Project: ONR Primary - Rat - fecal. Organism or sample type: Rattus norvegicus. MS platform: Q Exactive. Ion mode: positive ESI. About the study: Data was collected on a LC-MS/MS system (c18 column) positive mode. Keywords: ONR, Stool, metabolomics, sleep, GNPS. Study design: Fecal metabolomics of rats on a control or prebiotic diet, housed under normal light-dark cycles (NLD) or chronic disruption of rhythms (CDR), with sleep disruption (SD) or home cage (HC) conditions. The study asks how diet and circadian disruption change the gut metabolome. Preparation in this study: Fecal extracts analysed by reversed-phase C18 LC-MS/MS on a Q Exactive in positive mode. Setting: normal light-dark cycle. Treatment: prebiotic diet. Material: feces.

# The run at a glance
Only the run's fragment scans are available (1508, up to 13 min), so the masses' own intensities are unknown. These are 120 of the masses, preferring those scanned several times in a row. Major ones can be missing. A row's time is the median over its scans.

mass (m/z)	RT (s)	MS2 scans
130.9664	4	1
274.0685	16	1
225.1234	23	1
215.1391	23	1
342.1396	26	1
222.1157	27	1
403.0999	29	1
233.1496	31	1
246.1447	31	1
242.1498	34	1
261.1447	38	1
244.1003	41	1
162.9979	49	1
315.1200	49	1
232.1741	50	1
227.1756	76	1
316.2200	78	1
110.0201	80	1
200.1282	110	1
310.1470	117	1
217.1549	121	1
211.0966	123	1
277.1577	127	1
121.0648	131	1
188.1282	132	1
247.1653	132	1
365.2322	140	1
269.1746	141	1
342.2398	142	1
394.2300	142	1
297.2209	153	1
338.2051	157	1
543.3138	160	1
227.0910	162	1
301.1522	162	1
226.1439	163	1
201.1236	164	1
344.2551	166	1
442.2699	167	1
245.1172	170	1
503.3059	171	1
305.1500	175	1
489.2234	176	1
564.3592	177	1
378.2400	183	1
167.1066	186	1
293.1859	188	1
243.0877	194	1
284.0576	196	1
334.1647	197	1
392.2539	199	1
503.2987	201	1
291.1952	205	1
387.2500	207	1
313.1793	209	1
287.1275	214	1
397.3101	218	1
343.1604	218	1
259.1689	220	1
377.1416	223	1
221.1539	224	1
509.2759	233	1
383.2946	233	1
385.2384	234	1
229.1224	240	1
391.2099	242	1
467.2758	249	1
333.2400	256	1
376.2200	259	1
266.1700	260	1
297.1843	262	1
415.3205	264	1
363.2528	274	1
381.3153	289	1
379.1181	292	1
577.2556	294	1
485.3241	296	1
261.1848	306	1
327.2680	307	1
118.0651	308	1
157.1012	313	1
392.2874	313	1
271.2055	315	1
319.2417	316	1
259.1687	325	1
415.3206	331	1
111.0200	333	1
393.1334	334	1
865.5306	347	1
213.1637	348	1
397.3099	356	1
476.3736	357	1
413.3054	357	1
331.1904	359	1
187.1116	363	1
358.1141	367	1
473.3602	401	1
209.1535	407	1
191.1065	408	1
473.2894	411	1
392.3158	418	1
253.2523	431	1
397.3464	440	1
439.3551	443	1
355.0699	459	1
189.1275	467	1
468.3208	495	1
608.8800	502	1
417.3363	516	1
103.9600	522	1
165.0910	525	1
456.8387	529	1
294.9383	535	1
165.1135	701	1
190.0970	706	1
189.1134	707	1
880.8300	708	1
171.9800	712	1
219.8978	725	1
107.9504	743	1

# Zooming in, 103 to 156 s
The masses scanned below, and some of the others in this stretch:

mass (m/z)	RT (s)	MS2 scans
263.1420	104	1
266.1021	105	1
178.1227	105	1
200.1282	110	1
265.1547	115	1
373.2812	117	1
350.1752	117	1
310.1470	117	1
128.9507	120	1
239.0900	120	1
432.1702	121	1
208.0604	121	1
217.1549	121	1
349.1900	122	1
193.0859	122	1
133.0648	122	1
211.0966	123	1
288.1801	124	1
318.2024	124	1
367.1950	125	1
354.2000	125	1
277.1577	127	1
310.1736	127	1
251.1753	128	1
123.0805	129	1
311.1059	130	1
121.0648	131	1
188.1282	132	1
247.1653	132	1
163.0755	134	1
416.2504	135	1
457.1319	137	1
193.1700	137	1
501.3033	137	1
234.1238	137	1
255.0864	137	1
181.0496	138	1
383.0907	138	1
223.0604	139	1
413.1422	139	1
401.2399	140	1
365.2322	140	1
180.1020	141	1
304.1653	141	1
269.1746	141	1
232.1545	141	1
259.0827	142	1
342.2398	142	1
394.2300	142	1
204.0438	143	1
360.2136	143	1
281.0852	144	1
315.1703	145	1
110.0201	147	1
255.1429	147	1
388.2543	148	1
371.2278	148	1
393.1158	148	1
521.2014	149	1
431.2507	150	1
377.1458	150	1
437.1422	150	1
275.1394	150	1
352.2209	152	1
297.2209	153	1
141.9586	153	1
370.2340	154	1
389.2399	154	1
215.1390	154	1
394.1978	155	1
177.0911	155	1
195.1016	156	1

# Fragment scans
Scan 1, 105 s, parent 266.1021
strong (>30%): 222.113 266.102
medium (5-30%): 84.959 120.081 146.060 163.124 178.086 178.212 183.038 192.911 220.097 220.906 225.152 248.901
Tentative composition C13H16NO5+.
Assigned peaks:
- 120.081 = C8H10N+
- 146.060 = C9H8NO+
- 178.086 = C10H12NO2+ loss of C3H4O3
- 220.097 = C12H14NO3+ loss of CH2O2
- 222.113 = C12H16NO3+ loss of CO2
- 266.102 = precursor

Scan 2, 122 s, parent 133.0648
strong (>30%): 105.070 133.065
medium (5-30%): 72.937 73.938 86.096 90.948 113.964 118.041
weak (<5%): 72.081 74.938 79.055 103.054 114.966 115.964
Mass differences fit CO to 105.070. By mass alone: 105.070 C8H9+, 103.054 C8H7+, 86.096 C5H12N+. Often a marker: 86.096 (leucine or isoleucine immonium); isomers are possible.

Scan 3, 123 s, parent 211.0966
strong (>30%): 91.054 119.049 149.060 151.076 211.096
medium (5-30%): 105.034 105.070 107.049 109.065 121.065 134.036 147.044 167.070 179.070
Ion formula C11H15O4+; adduct and structure open.
Assigned peaks:
- 91.054 = C7H7+
- 105.034 = C7H5O+
- 105.070 = C8H9+
- 107.049 = C7H7O+
- 109.065 = C7H9O+
- 119.049 = C8H7O+ loss of C3H8O3
- 121.065 = C8H9O+ loss of C3H6O3
- 134.036 = C8H6O2+•
- 147.044 = C9H7O2+
- 149.060 = C9H9O2+ loss of C2H6O2
- 151.076 = C9H11O2+ loss of C2H4O2
- 167.070 = C9H11O3+ loss of C2H4O
- 179.070 = C10H11O3+ loss of CH4O
- 211.096 = precursor

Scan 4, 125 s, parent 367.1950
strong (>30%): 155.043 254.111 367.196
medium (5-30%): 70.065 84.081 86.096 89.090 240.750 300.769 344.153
Ion C15H28N4NaO5+, likely [M+Na]+ of C15H28N4O5; structure open.
Assigned peaks:
- 70.065 = C4H8N+
- 84.081 = C5H10N+
- 86.096 = C5H12N+
- 155.043 = C4H8N2NaO3+
- 254.111 = C9H17N3NaO4+
- 367.196 = precursor

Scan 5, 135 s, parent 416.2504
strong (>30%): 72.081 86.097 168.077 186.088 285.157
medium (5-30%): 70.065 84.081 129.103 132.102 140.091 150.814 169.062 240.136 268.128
Ion C18H34N5O6+, likely [M+H]+ of C18H33N5O6; structure open.
Assigned peaks:
- 70.065 = C4H8N+
- 72.081 = C4H10N+
- 84.081 = C5H10N+
- 86.097 = C5H12N+
- 129.103 = C6H13N2O+
- 132.102 = C6H14NO2+
- 168.077 = C7H10N3O2+
- 169.062 = C7H9N2O3+
- 186.088 = C7H12N3O3+
- 285.157 = C12H21N4O4+

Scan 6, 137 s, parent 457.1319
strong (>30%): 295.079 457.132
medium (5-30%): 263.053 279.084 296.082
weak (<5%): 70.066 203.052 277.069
Ion C18H26NaO12+, likely [M+Na]+ of C18H26O12; structure open. Class: Prenol lipids.
Ranked candidates for C18H26O12 [M+Na]+:
- COC(=O)CC1C(C(=O)OC)=COC(OC2OC(CO)C(O)C(O)C2O)C1=CCO: 0.40
- none of these: 0.60
Assigned peaks:
- 263.053 = C11H12NaO6+
- 279.084 = C12H16NaO6+
- 295.079 = C12H16NaO7+
- 457.132 = precursor

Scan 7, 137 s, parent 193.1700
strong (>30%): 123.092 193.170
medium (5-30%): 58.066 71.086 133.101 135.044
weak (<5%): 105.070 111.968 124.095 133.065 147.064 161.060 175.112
Tentative composition C12H21N2+.
Assigned peaks:
- 58.066 = C3H8N+
- 71.086 = C5H11+
- 123.092 = C7H11N2+ loss of C5H10
- 133.101 = C10H13+ loss of C2H8N2
- 193.170 = precursor

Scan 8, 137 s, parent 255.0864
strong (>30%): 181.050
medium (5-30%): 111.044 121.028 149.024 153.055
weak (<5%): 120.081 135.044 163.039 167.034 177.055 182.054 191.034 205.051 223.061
Ion C12H15O6+, likely [M+H]+ of C12H14O6; structure open.
Assigned peaks:
- 111.044 = C6H7O2+
- 121.028 = C7H5O2+
- 149.024 = C8H5O3+
- 153.055 = C8H9O3+
- 181.050 = C9H9O4+ loss of C3H6O2

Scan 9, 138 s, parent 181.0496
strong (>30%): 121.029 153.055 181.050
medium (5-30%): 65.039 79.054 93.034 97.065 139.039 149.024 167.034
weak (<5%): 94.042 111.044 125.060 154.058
Ion formula C9H9O4+; adduct and structure open.
Assigned peaks:
- 65.039 = C5H5+
- 79.054 = C6H7+
- 93.034 = C6H5O+ loss of C3H4O3
- 97.065 = C6H9O+ loss of C3O3
- 121.029 = C7H5O2+ loss of C2H4O2
- 139.039 = C7H7O3+ loss of C2H2O
- 149.024 = C8H5O3+ loss of CH4O
- 153.055 = C8H9O3+ loss of CO
- 167.034 = C8H7O4+ loss of CH2
- 181.050 = precursor

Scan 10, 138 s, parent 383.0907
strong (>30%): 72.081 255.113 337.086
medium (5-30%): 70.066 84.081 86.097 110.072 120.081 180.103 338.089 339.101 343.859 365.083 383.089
Tentative composition C19H16ClN4O3+.
Assigned peaks:
- 70.066 = C4H8N+
- 84.081 = C5H10N+
- 110.072 = C5H8N3+
- 120.081 = C8H10N+
- 255.113 = C15H15N2O2+
- 337.086 = C18H14ClN4O+ loss of CH2O2
- 339.101 = C18H16ClN4O+ loss of CO2
- 383.089 = precursor

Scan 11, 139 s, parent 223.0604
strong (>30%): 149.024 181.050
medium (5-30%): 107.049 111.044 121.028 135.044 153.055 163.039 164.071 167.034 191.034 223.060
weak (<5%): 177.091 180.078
Ion formula C11H11O5+; adduct and structure open.
Assigned peaks:
- 107.049 = C7H7O+
- 111.044 = C6H7O2+
- 121.028 = C7H5O2+
- 135.044 = C8H7O2+ loss of C3H4O3
- 149.024 = C8H5O3+ loss of C3H6O2
- 153.055 = C8H9O3+ loss of C3H2O2
- 163.039 = C9H7O3+ loss of C2H4O2
- 167.034 = C8H7O4+ loss of C3H4O
- 181.050 = C9H9O4+ loss of C2H2O
- 191.034 = C10H7O4+ loss of CH4O
- 223.060 = precursor

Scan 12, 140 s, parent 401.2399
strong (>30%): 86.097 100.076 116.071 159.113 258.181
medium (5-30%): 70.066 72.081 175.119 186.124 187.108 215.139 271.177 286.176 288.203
Ion C18H33N4O6+, likely [M+H]+ of C18H32N4O6; structure open. Class: Carboxylic acids and derivatives.
Assigned peaks:
- 70.066 = C4H8N+
- 72.081 = C4H10N+
- 86.097 = C5H12N+
- 100.076 = C5H10NO+
- 116.071 = C5H10NO2+
- 159.113 = C7H15N2O2+
- 175.119 = C6H15N4O2+
- 186.124 = C8H16N3O2+
- 187.108 = C8H15N2O3+
- 215.139 = C10H19N2O3+
- 258.181 = C12H24N3O3+
- 271.177 = C12H23N4O3+
- 286.176 = C13H24N3O4+

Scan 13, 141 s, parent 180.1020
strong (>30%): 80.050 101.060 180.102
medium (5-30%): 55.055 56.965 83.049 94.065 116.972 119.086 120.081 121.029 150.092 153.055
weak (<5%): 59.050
Ion formula C10H14NO2+; adduct and structure open.
Ranked candidates for C10H14NO2 [M]+:
- carboxybutylpyridinium, O=C(O)CCCC[n+]1ccccc1: 0.29
- none of these: 0.71
Assigned peaks:
- 55.055 = C4H7+
- 59.050 = C3H7O+
- 80.050 = C5H6N+
- 83.049 = C5H7O+ loss of C5H7NO
- 94.065 = C6H8N+ loss of C4H6O2
- 101.060 = C5H9O2+ loss of C5H5N
- 119.086 = C9H11+ loss of CH3NO2
- 120.081 = C8H10N+ loss of C2H4O2
- 121.029 = C7H5O2+ loss of C3H9N
- 150.092 = C9H12NO+ loss of CH2O
- 180.102 = precursor

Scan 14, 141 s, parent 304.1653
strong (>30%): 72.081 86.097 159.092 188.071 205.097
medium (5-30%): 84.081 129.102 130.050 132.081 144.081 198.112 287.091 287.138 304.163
Level 3: C16H21N3O3 | [M+H]+ | Val-trp or isomer | CC(C)C(N)C(=O)NC(Cc1c[nH]c2ccccc12)C(=O)O. (Carboxylic acids and derivatives).
Assigned peaks:
- 72.081 = C4H10N+
- 84.081 = C5H10N+
- 86.097 = C5H12N+
- 129.102 = C6H13N2O+
- 132.081 = C9H10N+
- 144.081 = C10H10N+
- 159.092 = C10H11N2+
- 188.071 = C11H10NO2+
- 205.097 = C11H13N2O2+ loss of C5H9NO
- 287.138 = C16H19N2O3+ loss of NH3
- 304.163 = precursor

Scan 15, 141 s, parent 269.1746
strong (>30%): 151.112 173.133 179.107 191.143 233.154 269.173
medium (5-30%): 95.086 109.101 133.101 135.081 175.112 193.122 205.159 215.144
Level 3: related to the [M+H]+ ion of artemisinin, CC1CCC2C(C)C(=O)OC3OC4(C)CCC1C32OO4, with +H2 -O (-13.9793 Da). Likely C15H24O4, observed as [M+H]+. The formula is firmer than the structure.
Assigned peaks:
- 95.086 = C7H11+
- 109.101 = C8H13+
- 133.101 = C10H13+
- 135.081 = C9H11O+
- 151.112 = C10H15O+
- 173.133 = C13H17+
- 175.112 = C12H15O+
- 179.107 = C11H15O2+ loss of C4H10O2
- 191.143 = C13H19O+ loss of C2H6O3
- 193.122 = C12H17O2+ loss of C3H8O2
- 205.159 = C14H21O+ loss of CH2O2 + H2O
- 215.144 = C15H19O+ loss of 3 H2O
- 233.154 = C15H21O2+ loss of 2 H2O
- 269.173 = precursor

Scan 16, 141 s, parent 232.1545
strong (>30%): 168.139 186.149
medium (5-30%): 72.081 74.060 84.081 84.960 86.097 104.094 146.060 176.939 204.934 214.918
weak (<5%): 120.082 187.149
Ion formula C11H22NO4+; adduct and structure open. Class: Carboxylic acids and derivatives.
Assigned peaks:
- 72.081 = C4H10N+
- 74.060 = C3H8NO+
- 84.081 = C5H10N+
- 86.097 = C5H12N+
- 120.082 = C8H10N+
- 168.139 = C10H18NO+ loss of CH2O2 + H2O
- 186.149 = C10H20NO2+ loss of CH2O2

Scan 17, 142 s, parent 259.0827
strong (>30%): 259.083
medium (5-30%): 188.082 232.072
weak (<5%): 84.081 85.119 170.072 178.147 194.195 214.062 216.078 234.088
Ion C12H11N4O3+, likely [M+H]+ of C12H10N4O3; structure open. Class: Pteridines and derivatives.
Ranked candidates for C12H10N4O3 [M+H]+:
- 8-methoxy-7-methyl-1H-benzo[g]pteridine-2,4-dione, COc1cc2nc3[nH]c(=O)[nH]c(=O)c3nc2cc1C: 0.10
- 11-hydroxylumichrome, Cc1cc2nc3[nH]c(=O)[nH]c(=O)c3nc2cc1CO: 0.07
- none of these: 0.83
Assigned peaks:
- 170.072 = C10H8N3+ loss of C2H3NO3
- 188.082 = C10H10N3O+ loss of C2HNO2
- 214.062 = C11H8N3O2+ loss of CH3NO
- 216.078 = C11H10N3O2+ loss of HNCO
- 232.072 = C11H10N3O3+ loss of HCN
- 259.083 = precursor

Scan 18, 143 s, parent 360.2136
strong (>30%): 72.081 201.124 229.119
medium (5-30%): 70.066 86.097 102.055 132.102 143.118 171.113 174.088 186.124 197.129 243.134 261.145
Ion C16H30N3O6+, likely [M+H]+ of C16H29N3O6; structure open.
Assigned peaks:
- 70.066 = C4H8N+
- 72.081 = C4H10N+
- 86.097 = C5H12N+
- 102.055 = C4H8NO2+
- 132.102 = C6H14NO2+
- 143.118 = C7H15N2O+
- 171.113 = C8H15N2O2+
- 174.088 = C6H12N3O3+
- 186.124 = C8H16N3O2+
- 197.129 = C10H17N2O2+
- 201.124 = C9H17N2O3+
- 229.119 = C10H17N2O4+
- 243.134 = C11H19N2O4+
- 261.145 = C11H21N2O5+ loss of C5H9NO

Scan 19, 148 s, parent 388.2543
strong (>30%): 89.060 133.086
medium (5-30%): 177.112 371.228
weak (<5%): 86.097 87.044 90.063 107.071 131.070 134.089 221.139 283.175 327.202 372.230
C16H34O9, seen as [M+NH4]+; assigned to Octaethylene glycol, OCCOCCOCCOCCOCCOCCOCCOCCO.
Ranked candidates for C16H34O9 [M+NH4]+:
- Octaethylene glycol, OCCOCCOCCOCCOCCOCCOCCOCCO: 0.90
- none of these: 0.10
Assigned peaks:
- 89.060 = C4H9O2+
- 133.086 = C6H13O3+
- 177.112 = C8H17O4+
- 371.228 = C16H35O9+ loss of NH3

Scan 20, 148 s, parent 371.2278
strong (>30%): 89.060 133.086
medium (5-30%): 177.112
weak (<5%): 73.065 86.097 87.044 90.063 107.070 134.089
Appears at about the same time as scan 19, and the two masses fit one molecule, C16H34O9, as [M+NH4]+ there and [M+H]+ here. C16H34O9, seen as [M+H]+; assigned to Octaethylene glycol, OCCOCCOCCOCCOCCOCCOCCOCCO.
Ranked candidates for C16H34O9 [M+H]+:
- Octaethylene glycol, OCCOCCOCCOCCOCCOCCOCCOCCO: 0.92
- none of these: 0.08
Assigned peaks:
- 89.060 = C4H9O2+
- 133.086 = C6H13O3+
- 177.112 = C8H17O4+

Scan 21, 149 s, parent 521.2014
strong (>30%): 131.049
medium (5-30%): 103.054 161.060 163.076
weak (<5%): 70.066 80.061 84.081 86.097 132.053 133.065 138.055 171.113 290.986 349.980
Ion formula C26H33O11+; adduct and structure open.
Assigned peaks:
- 103.054 = C8H7+
- 131.049 = C9H7O+
- 161.060 = C10H9O2+
- 163.076 = C10H11O2+

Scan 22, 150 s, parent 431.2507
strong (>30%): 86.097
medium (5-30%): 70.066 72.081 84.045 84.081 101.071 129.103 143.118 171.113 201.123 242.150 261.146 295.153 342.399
Ion C19H35N4O7+, likely [M+H]+ of C19H34N4O7; structure open. Class: Polypeptides.
Assigned peaks:
- 70.066 = C4H8N+
- 72.081 = C4H10N+
- 84.045 = C4H6NO+
- 84.081 = C5H10N+
- 86.097 = C5H12N+
- 101.071 = C4H9N2O+
- 129.103 = C6H13N2O+
- 143.118 = C7H15N2O+
- 171.113 = C8H15N2O2+
- 201.123 = C9H17N2O3+
- 242.150 = C11H20N3O3+
- 261.146 = C11H21N2O5+

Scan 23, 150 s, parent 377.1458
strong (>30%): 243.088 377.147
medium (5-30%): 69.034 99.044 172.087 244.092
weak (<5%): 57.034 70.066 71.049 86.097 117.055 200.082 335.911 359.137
[M+H]+ of Riboflavin (C17H20N4O6); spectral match. Cc1cc2nc3c(=O)[nH]c(=O)nc-3n(CC(O)C(O)C(O)CO)c2cc1C.
Assigned peaks:
- 57.034 = C3H5O+
- 69.034 = C4H5O+
- 71.049 = C4H7O+
- 99.044 = C5H7O2+
- 117.055 = C5H9O3+
- 172.087 = C10H10N3+
- 200.082 = C11H10N3O+
- 243.088 = C12H11N4O2+
- 359.137 = C17H19N4O5+ loss of H2O
- 377.147 = precursor

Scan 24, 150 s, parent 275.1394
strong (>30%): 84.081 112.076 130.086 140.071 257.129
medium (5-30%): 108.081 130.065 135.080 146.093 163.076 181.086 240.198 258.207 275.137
Ion C15H19N2O3+, likely [M+H]+ of C15H18N2O3; structure open.
Ranked candidates for C15H18N2O3 [M+H]+:
- O=C(O)CCCCNCC(=O)c1c[nH]c2ccccc12 (in silico): 0.10
- none of these: 0.90
Assigned peaks:
- 84.081 = C5H10N+
- 108.081 = C7H10N+
- 112.076 = C6H10NO+
- 130.065 = C9H8N+
- 130.086 = C6H12NO2+
- 135.080 = C9H11O+
- 140.071 = C7H10NO2+
- 163.076 = C10H11O2+
- 181.086 = C10H13O3+ loss of C5H6N2
- 257.129 = C15H17N2O2+ loss of H2O
- 275.137 = precursor

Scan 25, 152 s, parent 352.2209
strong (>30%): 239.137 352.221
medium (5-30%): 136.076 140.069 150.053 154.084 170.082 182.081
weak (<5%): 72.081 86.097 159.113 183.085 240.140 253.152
Ion C16H31N3NaO4+, likely [M+Na]+ of C16H31N3O4; structure open.
Ranked candidates for C16H31N3O4 [M+Na]+:
- Val-Val-Leu, CC(C)CC(NC(=O)C(NC(=O)C(N)C(C)C)C(C)C)C(=O)O: 0.05
- Val-Val-Ile, CCC(C)C(NC(=O)C(NC(=O)C(N)C(C)C)C(C)C)C(=O)O: 0.05
- none of these: 0.90
Assigned peaks:
- 72.081 = C4H10N+
- 86.097 = C5H12N+
- 136.076 = C8H10NO+
- 140.069 = C5H11NNaO2+
- 150.053 = C6H9NNaO2+
- 154.084 = C6H13NNaO2+
- 159.113 = C7H15N2O2+
- 170.082 = C8H12NO3+
- 182.081 = C9H12NO3+
- 239.137 = C10H20N2NaO3+
- 253.152 = C11H22N2NaO3+ loss of C5H9NO
- 352.221 = precursor

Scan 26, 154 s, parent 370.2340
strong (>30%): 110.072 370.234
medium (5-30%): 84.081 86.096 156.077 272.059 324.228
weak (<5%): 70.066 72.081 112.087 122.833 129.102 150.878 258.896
Tentative composition C18H32N3O5+.
Assigned peaks:
- 70.066 = C4H8N+
- 72.081 = C4H10N+
- 84.081 = C5H10N+
- 86.096 = C5H12N+
- 110.072 = C5H8N3+
- 112.087 = C5H10N3+
- 129.102 = C6H13N2O+
- 156.077 = C6H10N3O2+
- 324.228 = C17H30N3O3+ loss of CH2O2
- 370.234 = precursor

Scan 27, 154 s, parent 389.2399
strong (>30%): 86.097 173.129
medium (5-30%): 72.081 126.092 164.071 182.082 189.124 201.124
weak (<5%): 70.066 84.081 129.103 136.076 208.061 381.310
Ion C17H33N4O6+, likely [M+H]+ of C17H32N4O6; structure open. Class: Polypeptides.
Ranked candidates for C17H32N4O6 [M+H]+:
- CC(C)CC(NC(=O)C(N)CO)C(=O)NC(CC(C)C)C(=O)NCC(=O)O (in silico): 0.12
- CCC(C)C(NC(=O)C(N)CO)C(=O)NC(CC(C)C)C(=O)NCC(=O)O (in silico): 0.03
- none of these: 0.85
Assigned peaks:
- 72.081 = C4H10N+
- 84.081 = C5H10N+
- 86.097 = C5H12N+
- 126.092 = C7H12NO+
- 164.071 = C9H10NO2+
- 173.129 = C8H17N2O2+
- 182.082 = C9H12NO3+
- 189.124 = C8H17N2O3+
- 201.124 = C9H17N2O3+
- 208.061 = C10H10NO4+

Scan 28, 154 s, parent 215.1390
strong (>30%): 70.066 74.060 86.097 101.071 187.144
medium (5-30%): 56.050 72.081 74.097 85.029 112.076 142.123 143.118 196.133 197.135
Ion C10H19N2O3+, likely [M+H]+ of C10H18N2O3; structure open.
Assigned peaks:
- 56.050 = C3H6N+
- 70.066 = C4H8N+
- 72.081 = C4H10N+
- 74.060 = C3H8NO+
- 74.097 = C4H12N+
- 85.029 = C4H5O2+
- 86.097 = C5H12N+
- 101.071 = C4H9N2O+
- 112.076 = C6H10NO+
- 142.123 = C8H16NO+ loss of C2H3NO2
- 143.118 = C7H15N2O+ loss of C3H4O2
- 187.144 = C9H19N2O2+ loss of CO

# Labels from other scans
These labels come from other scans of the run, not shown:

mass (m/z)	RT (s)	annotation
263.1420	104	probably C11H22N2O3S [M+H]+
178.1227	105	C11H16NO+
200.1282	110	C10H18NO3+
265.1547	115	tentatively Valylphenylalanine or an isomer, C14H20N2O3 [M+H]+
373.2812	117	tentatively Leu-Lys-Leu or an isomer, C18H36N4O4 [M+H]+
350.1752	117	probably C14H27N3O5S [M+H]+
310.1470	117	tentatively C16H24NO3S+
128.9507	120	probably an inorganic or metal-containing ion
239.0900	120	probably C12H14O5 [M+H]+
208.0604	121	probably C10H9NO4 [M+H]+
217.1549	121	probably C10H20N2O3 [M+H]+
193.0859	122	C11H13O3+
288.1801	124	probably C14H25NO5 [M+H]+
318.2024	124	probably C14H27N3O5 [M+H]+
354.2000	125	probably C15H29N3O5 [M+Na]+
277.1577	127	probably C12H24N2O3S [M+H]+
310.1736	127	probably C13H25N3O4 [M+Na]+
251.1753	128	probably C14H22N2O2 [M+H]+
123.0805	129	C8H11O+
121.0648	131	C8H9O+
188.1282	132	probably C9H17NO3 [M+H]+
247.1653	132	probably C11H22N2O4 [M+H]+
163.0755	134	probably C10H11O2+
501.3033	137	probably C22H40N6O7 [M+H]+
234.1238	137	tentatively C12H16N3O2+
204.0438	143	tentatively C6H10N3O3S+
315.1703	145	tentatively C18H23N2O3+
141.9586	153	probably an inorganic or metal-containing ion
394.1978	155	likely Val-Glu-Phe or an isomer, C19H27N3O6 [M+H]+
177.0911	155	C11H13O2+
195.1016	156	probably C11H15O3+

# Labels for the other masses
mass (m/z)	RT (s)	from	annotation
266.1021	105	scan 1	tentatively C13H16NO5+
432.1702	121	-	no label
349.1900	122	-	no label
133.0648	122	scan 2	no label
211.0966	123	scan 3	C11H15O4+
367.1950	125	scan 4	probably C15H28N4O5 [M+Na]+
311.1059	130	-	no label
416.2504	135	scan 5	probably C18H33N5O6 [M+H]+
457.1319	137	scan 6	probably C18H26O12 [M+Na]+
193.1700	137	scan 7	tentatively C12H21N2+
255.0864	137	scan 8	probably C12H14O6 [M+H]+
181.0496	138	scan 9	C9H9O4+
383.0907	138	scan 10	tentatively C19H16ClN4O3+
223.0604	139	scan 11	C11H11O5+
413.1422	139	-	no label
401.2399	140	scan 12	probably C18H32N4O6 [M+H]+
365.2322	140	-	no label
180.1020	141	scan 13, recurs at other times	C10H14NO2+ (perhaps background, or a peak's tail)
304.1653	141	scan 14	tentatively Val-trp or an isomer, C16H21N3O3 [M+H]+
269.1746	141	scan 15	probably C15H24O4 [M+H]+
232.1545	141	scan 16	C11H22NO4+
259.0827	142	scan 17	probably C12H10N4O3 [M+H]+
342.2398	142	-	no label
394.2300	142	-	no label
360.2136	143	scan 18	probably C16H29N3O6 [M+H]+
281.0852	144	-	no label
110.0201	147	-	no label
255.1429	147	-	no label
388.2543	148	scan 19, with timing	probably [M+NH4]+ of the molecule that gives 371.2278 (Octaethylene glycol), usually a lab contaminant
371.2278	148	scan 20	Octaethylene glycol, C16H34O9 [M+H]+, usually a lab contaminant
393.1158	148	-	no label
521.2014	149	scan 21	C26H33O11+
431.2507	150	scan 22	probably C19H34N4O7 [M+H]+
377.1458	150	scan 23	putatively Riboflavin, C17H20N4O6 [M+H]+
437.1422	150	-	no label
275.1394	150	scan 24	probably C15H18N2O3 [M+H]+
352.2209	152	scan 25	probably C16H31N3O4 [M+Na]+
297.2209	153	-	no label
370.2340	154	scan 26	tentatively C18H32N3O5+
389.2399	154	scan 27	probably C17H32N4O6 [M+H]+
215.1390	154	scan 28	probably C10H18N2O3 [M+H]+

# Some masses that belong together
- At 148 s, 2 masses probably come from one molecule, Octaethylene glycol (C16H34O9), usually a lab contaminant: 371.2278 [M+H]+ and 388.2543 [M+NH4]+.